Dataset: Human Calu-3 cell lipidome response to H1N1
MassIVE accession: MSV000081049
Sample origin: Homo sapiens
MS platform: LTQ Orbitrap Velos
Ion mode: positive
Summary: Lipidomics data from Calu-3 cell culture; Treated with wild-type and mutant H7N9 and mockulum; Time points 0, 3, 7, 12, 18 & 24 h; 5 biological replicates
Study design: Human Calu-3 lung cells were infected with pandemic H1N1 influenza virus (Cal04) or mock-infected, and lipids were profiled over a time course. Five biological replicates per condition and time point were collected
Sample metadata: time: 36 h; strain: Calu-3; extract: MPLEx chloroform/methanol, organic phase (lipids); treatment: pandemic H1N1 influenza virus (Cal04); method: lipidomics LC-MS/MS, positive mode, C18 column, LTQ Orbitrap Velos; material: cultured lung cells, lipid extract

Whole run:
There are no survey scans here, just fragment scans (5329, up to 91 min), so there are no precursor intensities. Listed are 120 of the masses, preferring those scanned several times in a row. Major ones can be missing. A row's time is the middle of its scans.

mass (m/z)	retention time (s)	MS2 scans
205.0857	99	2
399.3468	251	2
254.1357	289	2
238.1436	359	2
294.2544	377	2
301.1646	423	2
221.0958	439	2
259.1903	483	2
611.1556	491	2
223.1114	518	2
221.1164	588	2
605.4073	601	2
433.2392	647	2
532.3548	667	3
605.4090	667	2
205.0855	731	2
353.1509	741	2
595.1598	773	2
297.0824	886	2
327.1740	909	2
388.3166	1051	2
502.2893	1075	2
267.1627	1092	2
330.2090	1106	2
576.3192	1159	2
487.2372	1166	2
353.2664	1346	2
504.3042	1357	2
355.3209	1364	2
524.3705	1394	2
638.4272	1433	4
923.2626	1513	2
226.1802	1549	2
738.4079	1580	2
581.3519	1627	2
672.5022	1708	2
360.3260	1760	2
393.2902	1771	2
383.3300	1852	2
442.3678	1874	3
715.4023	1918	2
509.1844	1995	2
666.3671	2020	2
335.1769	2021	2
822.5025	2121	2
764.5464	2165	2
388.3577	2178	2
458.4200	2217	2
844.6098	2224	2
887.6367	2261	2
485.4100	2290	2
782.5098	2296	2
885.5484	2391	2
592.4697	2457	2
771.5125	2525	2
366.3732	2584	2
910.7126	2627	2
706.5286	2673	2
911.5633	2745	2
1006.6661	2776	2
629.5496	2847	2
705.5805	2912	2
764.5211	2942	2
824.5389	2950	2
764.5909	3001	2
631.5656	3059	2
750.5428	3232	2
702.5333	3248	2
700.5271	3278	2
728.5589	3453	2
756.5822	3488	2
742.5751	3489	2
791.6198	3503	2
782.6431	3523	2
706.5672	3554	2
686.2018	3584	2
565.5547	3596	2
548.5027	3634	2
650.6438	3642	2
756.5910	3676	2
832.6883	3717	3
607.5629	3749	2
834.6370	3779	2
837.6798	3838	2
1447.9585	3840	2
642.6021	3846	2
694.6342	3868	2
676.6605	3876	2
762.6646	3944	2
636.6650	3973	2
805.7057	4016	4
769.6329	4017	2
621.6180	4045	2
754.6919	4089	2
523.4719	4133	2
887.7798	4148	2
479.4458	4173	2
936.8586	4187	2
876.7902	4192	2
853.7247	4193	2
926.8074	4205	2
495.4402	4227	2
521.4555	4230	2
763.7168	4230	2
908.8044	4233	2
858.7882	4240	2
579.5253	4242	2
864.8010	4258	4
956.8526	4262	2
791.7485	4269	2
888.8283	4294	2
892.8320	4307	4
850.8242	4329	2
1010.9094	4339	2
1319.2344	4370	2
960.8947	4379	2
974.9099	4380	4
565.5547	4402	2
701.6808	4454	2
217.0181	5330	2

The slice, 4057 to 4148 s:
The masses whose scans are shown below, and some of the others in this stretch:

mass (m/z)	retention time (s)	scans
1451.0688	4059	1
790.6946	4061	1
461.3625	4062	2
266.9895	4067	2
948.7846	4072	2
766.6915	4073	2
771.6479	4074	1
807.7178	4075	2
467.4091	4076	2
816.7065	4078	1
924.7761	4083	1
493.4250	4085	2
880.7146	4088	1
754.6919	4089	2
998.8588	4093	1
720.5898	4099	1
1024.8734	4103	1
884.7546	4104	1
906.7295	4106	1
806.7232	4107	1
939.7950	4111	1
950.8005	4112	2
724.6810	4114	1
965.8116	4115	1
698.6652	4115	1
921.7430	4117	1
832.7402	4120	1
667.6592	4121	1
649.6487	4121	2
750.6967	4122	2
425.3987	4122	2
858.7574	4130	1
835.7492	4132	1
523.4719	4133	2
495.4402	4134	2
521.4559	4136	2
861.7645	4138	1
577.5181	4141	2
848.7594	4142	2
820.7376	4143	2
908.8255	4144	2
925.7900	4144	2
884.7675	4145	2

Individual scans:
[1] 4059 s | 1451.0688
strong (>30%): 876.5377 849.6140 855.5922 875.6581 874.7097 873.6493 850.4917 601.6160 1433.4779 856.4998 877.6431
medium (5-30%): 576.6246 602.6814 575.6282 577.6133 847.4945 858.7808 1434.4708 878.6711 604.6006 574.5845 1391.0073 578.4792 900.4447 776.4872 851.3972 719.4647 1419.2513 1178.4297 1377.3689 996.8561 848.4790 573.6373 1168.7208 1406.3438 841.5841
Ion formula probably C79H154NO17P2+. Much of the strong signal is not assigned to this ion.

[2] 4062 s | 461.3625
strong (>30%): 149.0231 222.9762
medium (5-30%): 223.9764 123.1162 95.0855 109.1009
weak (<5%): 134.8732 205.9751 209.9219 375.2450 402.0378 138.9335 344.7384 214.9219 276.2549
Fragments with one fitting formula: 123.1162 C9H15+, 109.1009 C8H13+, 95.0855 C7H11+.

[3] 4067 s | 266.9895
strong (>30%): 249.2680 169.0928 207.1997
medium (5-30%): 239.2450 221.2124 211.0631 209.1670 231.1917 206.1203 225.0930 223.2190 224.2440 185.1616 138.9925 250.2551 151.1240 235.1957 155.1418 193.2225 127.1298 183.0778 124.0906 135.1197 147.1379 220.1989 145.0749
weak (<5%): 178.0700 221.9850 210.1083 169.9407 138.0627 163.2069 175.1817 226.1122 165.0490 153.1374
Likely inorganic or metal-containing ion. This scan alone may not settle the call.

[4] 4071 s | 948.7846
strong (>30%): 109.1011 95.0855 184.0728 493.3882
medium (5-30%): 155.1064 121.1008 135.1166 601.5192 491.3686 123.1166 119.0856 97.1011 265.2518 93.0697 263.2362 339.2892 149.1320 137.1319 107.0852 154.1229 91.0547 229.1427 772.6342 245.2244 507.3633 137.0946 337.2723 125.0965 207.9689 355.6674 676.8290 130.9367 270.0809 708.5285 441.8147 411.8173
Fragments with one fitting formula: 154.1229 C9H16NO+, 149.1320 C11H17+, 137.1319 C10H17+, 135.1166 C10H15+, 125.0965 C8H13O+, 123.1166 C9H15+, 121.1008 C9H13+, 119.0856 C9H11+, 109.1011 C8H13+, 107.0852 C8H11+, 97.1011 C7H13+, 95.0855 C7H11+, 93.0697 C7H9+, 91.0547 C7H7+.

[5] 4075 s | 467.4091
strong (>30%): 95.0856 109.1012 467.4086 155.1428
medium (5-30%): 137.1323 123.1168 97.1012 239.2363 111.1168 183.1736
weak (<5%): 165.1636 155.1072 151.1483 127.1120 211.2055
Ion formula probably C29H55O4+. Class: Glycerolipids.
Assigned peaks: m/z 95.0856 C7H11+ | m/z 97.1012 C7H13+ | m/z 109.1012 C8H13+ | m/z 111.1168 C8H15+ | m/z 123.1168 C9H15+ | m/z 137.1323 C10H17+ | m/z 155.1428 C10H19O+ | m/z 183.1736 C12H23O+ | m/z 239.2363 C16H31O+ | m/z 467.4086 C29H55O4+ precursor

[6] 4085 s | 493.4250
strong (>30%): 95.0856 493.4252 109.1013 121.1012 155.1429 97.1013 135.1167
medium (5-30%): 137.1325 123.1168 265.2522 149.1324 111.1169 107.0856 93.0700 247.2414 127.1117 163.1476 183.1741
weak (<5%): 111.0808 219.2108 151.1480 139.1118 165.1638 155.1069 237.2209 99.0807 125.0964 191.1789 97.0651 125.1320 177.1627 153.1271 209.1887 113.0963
Composition C31H57O4+; not identified further. Class: Glycerolipids.
Assigned peaks: m/z 93.0700 C7H9+ | m/z 95.0856 C7H11+ | m/z 97.1013 C7H13+ | m/z 107.0856 C8H11+ | m/z 109.1013 C8H13+ | m/z 111.0808 C7H11O+ | m/z 111.1169 C8H15+ | m/z 121.1012 C9H13+ | m/z 123.1168 C9H15+ | m/z 127.1117 C8H15O+ | m/z 135.1167 C10H15+ | m/z 137.1325 C10H17+ | m/z 139.1118 C9H15O+ | m/z 149.1324 C11H17+ | m/z 151.1480 C11H19+ | m/z 155.1069 C9H15O2+ | m/z 155.1429 C10H19O+ | m/z 163.1476 C12H19+ | m/z 165.1638 C12H21+ | m/z 183.1741 C12H23O+ | m/z 219.2108 C16H27+ | m/z 247.2414 C18H31+ | m/z 265.2522 C18H33O+ | m/z 493.4252 C31H57O4+ precursor

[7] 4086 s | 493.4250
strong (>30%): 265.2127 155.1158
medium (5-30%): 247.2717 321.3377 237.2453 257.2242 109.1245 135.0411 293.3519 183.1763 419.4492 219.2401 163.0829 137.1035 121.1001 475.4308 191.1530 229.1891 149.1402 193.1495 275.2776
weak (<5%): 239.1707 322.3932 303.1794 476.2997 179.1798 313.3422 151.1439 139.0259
Composition C31H57O4+; not identified further. This scan alone may not settle the call.

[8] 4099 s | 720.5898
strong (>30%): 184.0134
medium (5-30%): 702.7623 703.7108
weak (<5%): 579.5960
Ion formula probably C40H83NO7P+. This scan alone may not settle the call.

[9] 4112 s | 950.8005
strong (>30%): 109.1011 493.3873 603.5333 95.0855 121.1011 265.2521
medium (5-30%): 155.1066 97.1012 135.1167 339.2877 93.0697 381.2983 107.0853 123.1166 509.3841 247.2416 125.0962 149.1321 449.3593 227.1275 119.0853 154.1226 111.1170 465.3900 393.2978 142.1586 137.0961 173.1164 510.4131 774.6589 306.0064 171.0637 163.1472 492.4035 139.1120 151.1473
Ion formula probably C57H108NO9+.
Assigned peaks: m/z 93.0697 C7H9+ | m/z 95.0855 C7H11+ | m/z 97.1012 C7H13+ | m/z 107.0853 C8H11+ | m/z 109.1011 C8H13+ | m/z 111.1170 C8H15+ | m/z 119.0853 C9H11+ | m/z 121.1011 C9H13+ | m/z 123.1166 C9H15+ | m/z 125.0962 C8H13O+ | m/z 135.1167 C10H15+ | m/z 137.0961 C9H13O+ | m/z 139.1120 C9H15O+ | m/z 149.1321 C11H17+ | m/z 151.1473 C11H19+ | m/z 154.1226 C9H16NO+ | m/z 155.1066 C9H15O2+ | m/z 163.1472 C12H19+ | m/z 173.1164 C9H17O3+ | m/z 227.1275 C12H19O4+ | m/z 247.2416 C18H31+ | m/z 265.2521 C18H33O+ | m/z 339.2877 C21H39O3+ | m/z 381.2983 C23H41O4+ | m/z 393.2978 C24H41O4+ | m/z 492.4035 C30H54NO4+ | m/z 493.3873 C30H53O5+ | m/z 509.3841 C30H53O6+ | m/z 510.4131 C30H56NO5+ | m/z 603.5333 C39H71O4+ | m/z 774.6589 C48H88NO6+

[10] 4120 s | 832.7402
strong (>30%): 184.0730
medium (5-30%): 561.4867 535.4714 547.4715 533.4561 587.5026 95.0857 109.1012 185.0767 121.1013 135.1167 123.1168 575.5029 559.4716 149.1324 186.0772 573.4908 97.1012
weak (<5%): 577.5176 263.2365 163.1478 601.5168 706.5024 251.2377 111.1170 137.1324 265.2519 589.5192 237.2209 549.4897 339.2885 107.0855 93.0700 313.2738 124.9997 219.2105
Lipid: TG 49:3 (C52H94O6, [M+NH4]+).
Assigned peaks: m/z 95.0857 C7H11+ | m/z 97.1012 C7H13+ | m/z 109.1012 C8H13+ | m/z 111.1170 C8H15+ | m/z 121.1013 C9H13+ | m/z 123.1168 C9H15+ | m/z 135.1167 C10H15+ | m/z 137.1324 C10H17+ | m/z 149.1324 C11H17+ | m/z 163.1478 C12H19+ | m/z 251.2377 C17H31O+ | m/z 263.2365 C18H31O+ | m/z 533.4561 C34H61O4+ | m/z 535.4714 C34H63O4+ | m/z 547.4715 C35H63O4+ | m/z 559.4716 C36H63O4+ | m/z 561.4867 C36H65O4+ | m/z 575.5029 C37H67O4+ | m/z 577.5176 C37H69O4+ | m/z 587.5026 C38H67O4+ | m/z 601.5168 C39H69O4+

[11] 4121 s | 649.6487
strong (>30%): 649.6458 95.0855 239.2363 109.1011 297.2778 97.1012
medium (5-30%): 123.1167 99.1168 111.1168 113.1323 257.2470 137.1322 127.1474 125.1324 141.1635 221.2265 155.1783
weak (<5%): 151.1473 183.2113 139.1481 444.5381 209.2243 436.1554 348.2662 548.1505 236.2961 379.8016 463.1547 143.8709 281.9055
Candidate ion formulas, none certain: C43H85O3+, score 0.84. The first would be C43H84O3 as [M+H]+. Assuming C43H85O3+: assigned product ions: 297.2778 C19H37O2+, 257.2470 C16H33O2+, 239.2363 C16H31O+, 221.2265 C16H29+, 183.2113 C13H27+, 155.1783 C11H23+, 151.1473 C11H19+, 141.1635 C10H21+, 139.1481 C10H19+, 137.1322 C10H17+, 127.1474 C9H19+, 125.1324 C9H17+, 123.1167 C9H15+, 113.1323 C8H17+, 111.1168 C8H15+, 109.1011 C8H13+, 99.1168 C7H15+, 97.1012 C7H13+, 95.0855 C7H11+.

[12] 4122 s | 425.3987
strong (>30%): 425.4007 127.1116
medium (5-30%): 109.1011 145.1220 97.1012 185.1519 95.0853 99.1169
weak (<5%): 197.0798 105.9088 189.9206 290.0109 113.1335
Candidate ion formulas, none certain: C27H53O3+, score 0.76. The first would be C27H52O3 as [M+H]+. Assuming C27H53O3+: fragments: 145.1220 C8H17O2+, 127.1116 C8H15O+, 109.1011 C8H13+, 99.1169 C7H15+, 97.1012 C7H13+, 95.0853 C7H11+.

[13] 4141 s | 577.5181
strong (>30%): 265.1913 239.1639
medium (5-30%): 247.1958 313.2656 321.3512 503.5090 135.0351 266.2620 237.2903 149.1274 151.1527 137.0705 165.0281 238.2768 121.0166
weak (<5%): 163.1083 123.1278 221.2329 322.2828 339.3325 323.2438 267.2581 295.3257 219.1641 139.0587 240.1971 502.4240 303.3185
Ion formula probably C37H69O4+.

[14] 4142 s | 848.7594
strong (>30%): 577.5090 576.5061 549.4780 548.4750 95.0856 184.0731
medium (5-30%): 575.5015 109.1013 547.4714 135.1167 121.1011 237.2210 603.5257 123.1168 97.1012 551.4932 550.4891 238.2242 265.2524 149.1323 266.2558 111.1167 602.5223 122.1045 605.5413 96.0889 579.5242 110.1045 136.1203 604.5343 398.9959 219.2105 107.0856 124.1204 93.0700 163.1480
Fragments with one fitting formula: 163.1480 C12H19+, 149.1323 C11H17+, 135.1167 C10H15+, 123.1168 C9H15+, 121.1011 C9H13+, 111.1167 C8H15+, 109.1013 C8H13+, 107.0856 C8H11+, 97.1012 C7H13+, 95.0856 C7H11+, 93.0700 C7H9+.

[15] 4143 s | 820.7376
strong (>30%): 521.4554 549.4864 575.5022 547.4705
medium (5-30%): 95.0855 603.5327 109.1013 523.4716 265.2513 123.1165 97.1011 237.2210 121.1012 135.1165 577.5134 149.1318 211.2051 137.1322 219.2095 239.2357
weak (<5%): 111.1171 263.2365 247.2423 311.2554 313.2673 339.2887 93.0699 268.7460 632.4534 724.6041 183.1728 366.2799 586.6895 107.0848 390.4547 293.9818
Lipid: TG 48:2 (C51H94O6, [M+NH4]+).
Assigned peaks: m/z 95.0855 C7H11+ | m/z 97.1011 C7H13+ | m/z 109.1013 C8H13+ | m/z 111.1171 C8H15+ | m/z 121.1012 C9H13+ | m/z 123.1165 C9H15+ | m/z 135.1165 C10H15+ | m/z 137.1322 C10H17+ | m/z 149.1318 C11H17+ | m/z 211.2051 C14H27O+ | m/z 219.2095 C16H27+ | m/z 237.2210 C16H29O+ | m/z 239.2357 C16H31O+ | m/z 263.2365 C18H31O+ | m/z 265.2513 C18H33O+ | m/z 521.4554 C33H61O4+ | m/z 523.4716 C33H63O4+ | m/z 547.4705 C35H63O4+ | m/z 549.4864 C35H65O4+ | m/z 575.5022 C37H67O4+ | m/z 603.5327 C39H71O4+

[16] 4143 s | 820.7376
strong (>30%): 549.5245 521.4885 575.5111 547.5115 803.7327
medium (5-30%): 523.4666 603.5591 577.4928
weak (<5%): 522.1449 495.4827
Composition C51H98NO6+; not identified further. Class: Glycerolipids. This scan alone may not settle the call.
Assigned peaks: m/z 549.5245 C36H69O3+ | m/z 603.5591 C39H73NO3+• | m/z 803.7327 C51H97NO5+•

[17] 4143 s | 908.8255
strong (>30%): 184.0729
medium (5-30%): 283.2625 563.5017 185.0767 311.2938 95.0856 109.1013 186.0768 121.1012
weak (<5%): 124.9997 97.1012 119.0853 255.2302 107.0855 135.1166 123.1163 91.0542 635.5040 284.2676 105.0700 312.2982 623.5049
Fragments with one fitting formula: 121.1012 C9H13+, 109.1013 C8H13+, 95.0856 C7H11+.

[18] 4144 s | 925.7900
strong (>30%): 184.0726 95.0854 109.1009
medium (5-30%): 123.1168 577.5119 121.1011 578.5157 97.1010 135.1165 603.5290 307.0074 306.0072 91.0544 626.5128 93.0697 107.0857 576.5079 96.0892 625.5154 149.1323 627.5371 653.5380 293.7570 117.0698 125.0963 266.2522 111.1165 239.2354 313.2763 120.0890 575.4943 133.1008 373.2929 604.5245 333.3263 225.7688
Fragments with one fitting formula: 149.1323 C11H17+, 135.1165 C10H15+, 133.1008 C10H13+, 125.0963 C8H13O+, 123.1168 C9H15+, 121.1011 C9H13+, 117.0698 C9H9+, 111.1165 C8H15+, 109.1009 C8H13+, 107.0857 C8H11+, 97.1010 C7H13+, 95.0854 C7H11+, 93.0697 C7H9+, 91.0544 C7H7+.

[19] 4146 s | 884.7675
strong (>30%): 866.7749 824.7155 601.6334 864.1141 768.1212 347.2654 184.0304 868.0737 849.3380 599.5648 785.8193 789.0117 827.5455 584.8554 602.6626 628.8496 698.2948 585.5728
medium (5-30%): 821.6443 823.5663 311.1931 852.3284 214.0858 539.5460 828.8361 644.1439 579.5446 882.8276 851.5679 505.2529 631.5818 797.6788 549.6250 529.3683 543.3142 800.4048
Ion formula probably C56H102NO6+.

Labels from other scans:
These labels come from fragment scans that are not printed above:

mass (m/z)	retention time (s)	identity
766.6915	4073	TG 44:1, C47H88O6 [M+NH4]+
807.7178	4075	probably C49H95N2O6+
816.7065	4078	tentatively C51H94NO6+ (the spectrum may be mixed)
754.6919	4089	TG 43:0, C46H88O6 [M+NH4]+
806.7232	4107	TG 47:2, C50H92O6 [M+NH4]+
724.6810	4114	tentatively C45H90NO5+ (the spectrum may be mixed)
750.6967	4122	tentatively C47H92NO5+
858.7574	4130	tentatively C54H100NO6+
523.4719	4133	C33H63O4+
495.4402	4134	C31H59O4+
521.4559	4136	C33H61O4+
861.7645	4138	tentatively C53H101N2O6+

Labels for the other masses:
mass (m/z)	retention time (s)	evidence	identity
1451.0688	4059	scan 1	tentatively C79H154NO17P2+ (the spectrum may be mixed)
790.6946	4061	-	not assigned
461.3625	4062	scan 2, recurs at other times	not assigned (perhaps background, or a peak's tail)
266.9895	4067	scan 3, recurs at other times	probably an inorganic or metal-containing ion (perhaps background, or a peak's tail)
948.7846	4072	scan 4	not assigned
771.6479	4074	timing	probably [M+Na]+ of the molecule that gives 766.6915 (TG 44:1)
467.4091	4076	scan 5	tentatively C29H55O4+
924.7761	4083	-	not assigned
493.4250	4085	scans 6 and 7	C31H57O4+
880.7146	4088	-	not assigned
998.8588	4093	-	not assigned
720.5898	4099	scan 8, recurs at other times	tentatively C40H83NO7P+ (perhaps background, or a peak's tail)
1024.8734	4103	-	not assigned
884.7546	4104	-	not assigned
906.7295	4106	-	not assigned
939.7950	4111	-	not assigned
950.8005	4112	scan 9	tentatively C57H108NO9+
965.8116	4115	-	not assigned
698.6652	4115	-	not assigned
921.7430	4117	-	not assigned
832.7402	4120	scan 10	TG 49:3, C52H94O6 [M+NH4]+
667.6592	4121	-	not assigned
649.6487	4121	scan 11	not assigned
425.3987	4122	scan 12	not assigned
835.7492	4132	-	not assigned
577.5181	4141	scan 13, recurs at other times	tentatively C37H69O4+ (perhaps background, or a peak's tail)
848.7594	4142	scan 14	not assigned
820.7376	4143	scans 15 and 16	TG 48:2, C51H94O6 [M+NH4]+
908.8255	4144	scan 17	not assigned
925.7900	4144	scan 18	not assigned
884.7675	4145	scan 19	tentatively C56H102NO6+

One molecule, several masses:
- At 4073 s, 2 masses probably come from one molecule, TG 44:1 (C47H88O6): 766.6915 [M+NH4]+ and 771.6479 [M+Na]+.